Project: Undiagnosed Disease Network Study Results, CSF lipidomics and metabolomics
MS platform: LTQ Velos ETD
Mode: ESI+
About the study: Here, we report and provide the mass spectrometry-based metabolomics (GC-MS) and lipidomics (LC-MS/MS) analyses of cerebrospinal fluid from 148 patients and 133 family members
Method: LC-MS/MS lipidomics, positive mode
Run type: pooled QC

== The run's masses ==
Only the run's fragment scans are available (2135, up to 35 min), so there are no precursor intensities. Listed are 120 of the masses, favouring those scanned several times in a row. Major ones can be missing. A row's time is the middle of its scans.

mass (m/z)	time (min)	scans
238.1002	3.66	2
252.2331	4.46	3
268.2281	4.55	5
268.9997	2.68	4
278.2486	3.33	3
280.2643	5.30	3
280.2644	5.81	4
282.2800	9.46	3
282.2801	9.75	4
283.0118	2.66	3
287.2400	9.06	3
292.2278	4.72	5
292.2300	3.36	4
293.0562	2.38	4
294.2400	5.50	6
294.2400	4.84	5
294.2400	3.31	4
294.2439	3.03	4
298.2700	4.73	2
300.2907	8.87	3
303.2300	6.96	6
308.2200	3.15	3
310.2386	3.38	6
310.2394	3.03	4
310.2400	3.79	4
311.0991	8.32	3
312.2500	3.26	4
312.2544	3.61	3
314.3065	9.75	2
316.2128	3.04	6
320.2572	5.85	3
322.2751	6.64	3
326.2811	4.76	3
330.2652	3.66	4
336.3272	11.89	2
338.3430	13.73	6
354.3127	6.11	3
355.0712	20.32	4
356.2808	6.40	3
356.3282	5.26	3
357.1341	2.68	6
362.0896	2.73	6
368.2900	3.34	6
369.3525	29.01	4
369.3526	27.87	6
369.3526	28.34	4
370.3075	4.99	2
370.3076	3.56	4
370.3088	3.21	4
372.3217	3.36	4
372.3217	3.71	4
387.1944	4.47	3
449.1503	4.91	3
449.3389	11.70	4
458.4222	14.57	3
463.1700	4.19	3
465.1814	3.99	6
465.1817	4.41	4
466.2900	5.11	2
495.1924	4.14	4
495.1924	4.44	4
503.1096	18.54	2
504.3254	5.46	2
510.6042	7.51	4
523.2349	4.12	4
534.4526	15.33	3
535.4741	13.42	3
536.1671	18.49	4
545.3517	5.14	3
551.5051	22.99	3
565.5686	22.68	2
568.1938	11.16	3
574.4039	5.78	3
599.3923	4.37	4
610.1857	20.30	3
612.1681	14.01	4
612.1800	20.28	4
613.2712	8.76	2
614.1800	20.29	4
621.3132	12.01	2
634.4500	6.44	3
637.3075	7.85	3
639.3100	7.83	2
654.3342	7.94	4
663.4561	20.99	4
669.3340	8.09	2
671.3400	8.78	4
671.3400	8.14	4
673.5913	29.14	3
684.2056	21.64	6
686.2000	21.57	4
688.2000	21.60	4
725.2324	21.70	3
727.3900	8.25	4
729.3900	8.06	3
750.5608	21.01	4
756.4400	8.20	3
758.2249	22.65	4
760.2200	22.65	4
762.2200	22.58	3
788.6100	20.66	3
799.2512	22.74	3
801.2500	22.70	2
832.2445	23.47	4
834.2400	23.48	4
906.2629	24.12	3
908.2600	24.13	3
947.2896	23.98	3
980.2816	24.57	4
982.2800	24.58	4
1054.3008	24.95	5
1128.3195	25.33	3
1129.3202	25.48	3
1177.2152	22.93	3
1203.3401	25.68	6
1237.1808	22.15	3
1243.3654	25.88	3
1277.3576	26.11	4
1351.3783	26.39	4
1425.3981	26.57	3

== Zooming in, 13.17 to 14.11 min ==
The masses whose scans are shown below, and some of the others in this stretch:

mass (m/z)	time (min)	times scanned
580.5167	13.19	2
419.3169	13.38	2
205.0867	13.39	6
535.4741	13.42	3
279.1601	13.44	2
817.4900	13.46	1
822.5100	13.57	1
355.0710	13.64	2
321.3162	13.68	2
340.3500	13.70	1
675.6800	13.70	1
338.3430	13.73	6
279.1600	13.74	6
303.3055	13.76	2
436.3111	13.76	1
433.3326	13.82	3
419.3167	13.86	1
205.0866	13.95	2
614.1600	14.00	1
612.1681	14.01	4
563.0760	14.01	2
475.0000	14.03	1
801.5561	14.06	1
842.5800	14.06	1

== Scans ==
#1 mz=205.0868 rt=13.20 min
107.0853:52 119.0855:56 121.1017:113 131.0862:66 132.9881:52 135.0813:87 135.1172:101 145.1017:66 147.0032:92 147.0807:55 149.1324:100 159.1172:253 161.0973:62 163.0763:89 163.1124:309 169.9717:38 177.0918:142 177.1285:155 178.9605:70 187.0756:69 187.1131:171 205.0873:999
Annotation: Ion formula probably C12H13O3+. A better scan would help confirm this.

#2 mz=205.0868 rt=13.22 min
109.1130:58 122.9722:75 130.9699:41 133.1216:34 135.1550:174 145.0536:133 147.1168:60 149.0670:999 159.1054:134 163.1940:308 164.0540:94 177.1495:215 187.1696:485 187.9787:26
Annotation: Ion formula probably C12H13O3+. A better scan would help confirm this. Much of the strong signal is not assigned to this ion.

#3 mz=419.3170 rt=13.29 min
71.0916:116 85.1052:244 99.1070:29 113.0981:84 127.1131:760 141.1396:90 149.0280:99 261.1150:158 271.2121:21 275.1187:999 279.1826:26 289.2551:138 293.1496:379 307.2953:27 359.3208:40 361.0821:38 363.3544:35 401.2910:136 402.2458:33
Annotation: Ion formula probably C26H43O4+. Much of the strong signal is not assigned to this ion.

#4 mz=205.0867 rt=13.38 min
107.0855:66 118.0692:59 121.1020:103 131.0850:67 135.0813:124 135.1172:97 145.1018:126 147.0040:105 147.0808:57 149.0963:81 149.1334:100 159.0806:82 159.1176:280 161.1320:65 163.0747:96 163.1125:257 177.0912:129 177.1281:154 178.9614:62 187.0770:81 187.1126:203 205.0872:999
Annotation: Ion formula probably C12H13O3+. A better scan would help confirm this.

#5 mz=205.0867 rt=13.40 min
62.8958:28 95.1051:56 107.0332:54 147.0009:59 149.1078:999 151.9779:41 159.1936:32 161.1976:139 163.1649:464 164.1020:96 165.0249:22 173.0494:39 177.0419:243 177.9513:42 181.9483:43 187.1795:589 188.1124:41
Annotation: Ion formula probably C12H13O3+. A better scan would help confirm this. Much of the strong signal is not assigned to this ion.

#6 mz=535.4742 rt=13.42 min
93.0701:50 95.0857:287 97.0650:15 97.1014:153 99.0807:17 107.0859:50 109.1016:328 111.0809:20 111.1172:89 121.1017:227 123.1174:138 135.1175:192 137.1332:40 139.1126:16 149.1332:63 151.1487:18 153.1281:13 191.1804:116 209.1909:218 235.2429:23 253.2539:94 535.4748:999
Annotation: Ion formula probably C34H63O4+.
Peak formulas, by exact mass: 93.0701 C7H9+; 95.0857 C7H11+; 97.0650 C6H9O+; 97.1014 C7H13+; 99.0807 C6H11O+; 107.0859 C8H11+; 109.1016 C8H13+; 111.0809 C7H11O+; 111.1172 C8H15+; 121.1017 C9H13+; 123.1174 C9H15+; 135.1175 C10H15+; 137.1332 C10H17+; 139.1126 C9H15O+; 149.1332 C11H17+; 151.1487 C11H19+; 191.1804 C14H23+; 209.1909 C14H25O+; 235.2429 C17H31+; 253.2539 C17H33O+; 535.4748 C34H63O4+ precursor

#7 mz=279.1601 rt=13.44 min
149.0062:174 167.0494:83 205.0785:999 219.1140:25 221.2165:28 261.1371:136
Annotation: The ion is C16H23O4+. A better scan would help confirm this. Much of the strong signal is not assigned to this ion.

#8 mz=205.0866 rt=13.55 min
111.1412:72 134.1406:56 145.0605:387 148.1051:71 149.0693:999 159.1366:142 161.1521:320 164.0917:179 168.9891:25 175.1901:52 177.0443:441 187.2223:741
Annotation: Ion formula probably C12H13O3+. A better scan would help confirm this. Much of the strong signal is not assigned to this ion.

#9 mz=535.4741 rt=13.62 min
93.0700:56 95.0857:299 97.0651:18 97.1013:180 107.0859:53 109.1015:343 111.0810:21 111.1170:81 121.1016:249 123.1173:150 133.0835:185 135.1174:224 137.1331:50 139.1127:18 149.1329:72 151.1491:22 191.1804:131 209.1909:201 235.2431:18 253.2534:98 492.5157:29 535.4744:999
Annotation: Ion formula probably C34H63O4+.
Peak formulas, by exact mass: 93.0700 C7H9+; 95.0857 C7H11+; 97.0651 C6H9O+; 97.1013 C7H13+; 107.0859 C8H11+; 109.1015 C8H13+; 111.0810 C7H11O+; 111.1170 C8H15+; 121.1016 C9H13+; 123.1173 C9H15+; 135.1174 C10H15+; 137.1331 C10H17+; 139.1127 C9H15O+; 149.1329 C11H17+; 151.1491 C11H19+; 191.1804 C14H23+; 209.1909 C14H25O+; 235.2431 C17H31+; 253.2534 C17H33O+; 535.4744 C34H63O4+ precursor

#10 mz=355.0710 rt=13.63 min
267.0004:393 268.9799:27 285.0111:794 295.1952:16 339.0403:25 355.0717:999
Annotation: Reads as siloxane background ion. Estimated probability 0.95.

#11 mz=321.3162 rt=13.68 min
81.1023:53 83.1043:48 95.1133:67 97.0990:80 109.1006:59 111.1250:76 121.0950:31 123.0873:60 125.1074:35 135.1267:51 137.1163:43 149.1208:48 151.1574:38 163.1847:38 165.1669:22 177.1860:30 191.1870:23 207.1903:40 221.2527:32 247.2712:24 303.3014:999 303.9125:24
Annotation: The ion is C22H41O+. A better scan would help confirm this.

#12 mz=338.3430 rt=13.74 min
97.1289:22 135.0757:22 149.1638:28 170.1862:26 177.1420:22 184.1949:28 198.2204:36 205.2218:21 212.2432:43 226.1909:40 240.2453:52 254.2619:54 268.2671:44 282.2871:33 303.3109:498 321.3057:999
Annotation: Ion formula probably C22H44NO+. A better scan would help confirm this.

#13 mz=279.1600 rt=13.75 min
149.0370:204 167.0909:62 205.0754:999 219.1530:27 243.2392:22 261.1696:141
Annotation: The ion is C16H23O4+. A better scan would help confirm this. Much of the strong signal is not assigned to this ion.

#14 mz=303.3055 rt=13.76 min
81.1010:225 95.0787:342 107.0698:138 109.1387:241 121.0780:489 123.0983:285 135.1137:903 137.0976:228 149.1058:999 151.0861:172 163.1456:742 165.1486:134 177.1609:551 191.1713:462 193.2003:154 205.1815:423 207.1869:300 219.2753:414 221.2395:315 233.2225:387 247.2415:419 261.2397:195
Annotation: The ion is C22H39+. A better scan would help confirm this.

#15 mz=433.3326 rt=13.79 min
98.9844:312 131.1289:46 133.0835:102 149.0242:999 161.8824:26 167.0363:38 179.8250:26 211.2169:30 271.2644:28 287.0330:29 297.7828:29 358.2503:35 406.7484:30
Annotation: Ion formula probably C27H45O4+. Estimated probability 0.58.
Possible structures for C27H44O4 [M+H]+ (probability): 2-O-decyl 1-O-nonyl benzene-1,2-dicarboxylate, CCCCCCCCCCOC(=O)c1ccccc1C(=O)OCCCCCCCCC 0.16; other 0.84
Peak formulas, by exact mass: 149.0242 C8H5O3+

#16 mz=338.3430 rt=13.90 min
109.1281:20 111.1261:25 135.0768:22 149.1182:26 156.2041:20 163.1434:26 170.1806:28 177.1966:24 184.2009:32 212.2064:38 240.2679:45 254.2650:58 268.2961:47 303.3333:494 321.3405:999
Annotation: Likely formula C22H43NO ([M+H]+, ion C22H44NO+). Estimated probability 0.93. Likely class: Fatty Acyls. A better scan would help confirm this.
Peak formulas, by exact mass: 240.2679 C16H34N+

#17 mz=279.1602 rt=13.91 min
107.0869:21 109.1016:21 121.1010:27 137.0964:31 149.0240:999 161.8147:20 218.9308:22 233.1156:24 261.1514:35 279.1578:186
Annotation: [M+H]+ of C16H22O4; a weak lead is Dibutyl phthalate, CCCCOC(=O)c1ccccc1C(=O)OCCCC or something close to it. Estimated probability 0.51. Likely class: Benzene and substituted derivatives.
Peak formulas, by exact mass: 149.0240 C8H5O3+; 279.1578 C16H23O4+ precursor

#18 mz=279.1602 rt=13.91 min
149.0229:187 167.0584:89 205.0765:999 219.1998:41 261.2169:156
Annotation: The ion is C16H23O4+. A better scan would help confirm this. Much of the strong signal is not assigned to this ion.

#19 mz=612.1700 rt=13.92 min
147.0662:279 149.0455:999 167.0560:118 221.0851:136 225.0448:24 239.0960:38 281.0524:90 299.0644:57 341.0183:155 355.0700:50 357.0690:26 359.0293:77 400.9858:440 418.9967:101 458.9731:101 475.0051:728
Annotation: Reads as siloxane background ion. Estimated probability 0.95.

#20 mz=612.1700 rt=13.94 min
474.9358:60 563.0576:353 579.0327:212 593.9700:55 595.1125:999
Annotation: Reads as siloxane background ion. A better scan would help confirm this. Estimated probability 0.93.

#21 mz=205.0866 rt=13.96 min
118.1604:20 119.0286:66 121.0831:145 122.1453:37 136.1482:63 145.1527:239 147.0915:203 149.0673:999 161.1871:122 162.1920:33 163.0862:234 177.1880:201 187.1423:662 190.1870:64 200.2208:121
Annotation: Ion formula probably C12H13O3+. A better scan would help confirm this. Much of the strong signal is not assigned to this ion.

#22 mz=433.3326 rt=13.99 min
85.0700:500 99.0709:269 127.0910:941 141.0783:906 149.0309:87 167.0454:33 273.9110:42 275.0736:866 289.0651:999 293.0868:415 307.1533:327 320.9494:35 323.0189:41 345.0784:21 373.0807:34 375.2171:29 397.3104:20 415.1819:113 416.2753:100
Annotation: Ion formula probably C27H45O4+. A better scan would help confirm this. Much of the strong signal is not assigned to this ion.

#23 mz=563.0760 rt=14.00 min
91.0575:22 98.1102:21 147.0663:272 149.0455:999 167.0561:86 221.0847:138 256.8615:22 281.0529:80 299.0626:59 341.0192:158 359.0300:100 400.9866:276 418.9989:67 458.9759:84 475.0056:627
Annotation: Reads as siloxane background ion. Estimated probability 0.95.

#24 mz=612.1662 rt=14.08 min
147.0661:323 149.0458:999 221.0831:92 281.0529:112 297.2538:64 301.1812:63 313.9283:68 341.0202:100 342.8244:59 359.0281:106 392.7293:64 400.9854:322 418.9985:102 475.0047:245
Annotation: Reads as siloxane background ion. Estimated probability 0.95.

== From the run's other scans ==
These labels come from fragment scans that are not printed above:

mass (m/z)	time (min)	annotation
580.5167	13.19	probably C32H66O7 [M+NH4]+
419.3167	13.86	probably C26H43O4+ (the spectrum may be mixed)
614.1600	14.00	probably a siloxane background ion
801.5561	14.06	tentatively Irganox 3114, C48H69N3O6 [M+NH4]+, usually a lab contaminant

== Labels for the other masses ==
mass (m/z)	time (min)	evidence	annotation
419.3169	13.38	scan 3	tentatively C26H43O4+ (the spectrum may be mixed)
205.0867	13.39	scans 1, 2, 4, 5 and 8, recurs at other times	tentatively C12H13O3+ (perhaps background, or a peak's tail)
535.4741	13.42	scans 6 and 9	tentatively C34H63O4+
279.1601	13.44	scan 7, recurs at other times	probably C16H23O4+ (the spectrum may be mixed) (perhaps background, or a peak's tail)
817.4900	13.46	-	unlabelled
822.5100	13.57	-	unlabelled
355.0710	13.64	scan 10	probably a siloxane background ion
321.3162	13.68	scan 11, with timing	probably [M+H-NH3]+ of the molecule that gives 338.3430 (C22H43NO)
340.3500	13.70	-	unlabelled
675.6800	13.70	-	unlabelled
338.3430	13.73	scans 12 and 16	probably C22H43NO [M+H]+
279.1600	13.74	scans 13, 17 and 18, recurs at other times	tentatively Dibutyl phthalate or an isomer, C16H22O4 [M+H]+, usually a lab contaminant (perhaps background, or a peak's tail)
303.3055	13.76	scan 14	probably C22H39+
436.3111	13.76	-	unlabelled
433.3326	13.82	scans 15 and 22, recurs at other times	tentatively C27H45O4+ (perhaps background, or a peak's tail)
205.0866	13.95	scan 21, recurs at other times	tentatively C12H13O3+ (the spectrum may be mixed) (perhaps background, or a peak's tail)
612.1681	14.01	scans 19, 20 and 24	probably a siloxane background ion
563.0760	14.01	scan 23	probably a siloxane background ion
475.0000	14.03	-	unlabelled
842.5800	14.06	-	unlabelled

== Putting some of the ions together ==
- At 13.73 min, 2 masses probably come from one molecule, C22H43NO: 338.3430 [M+H]+ and 321.3162 [M+H-NH3]+.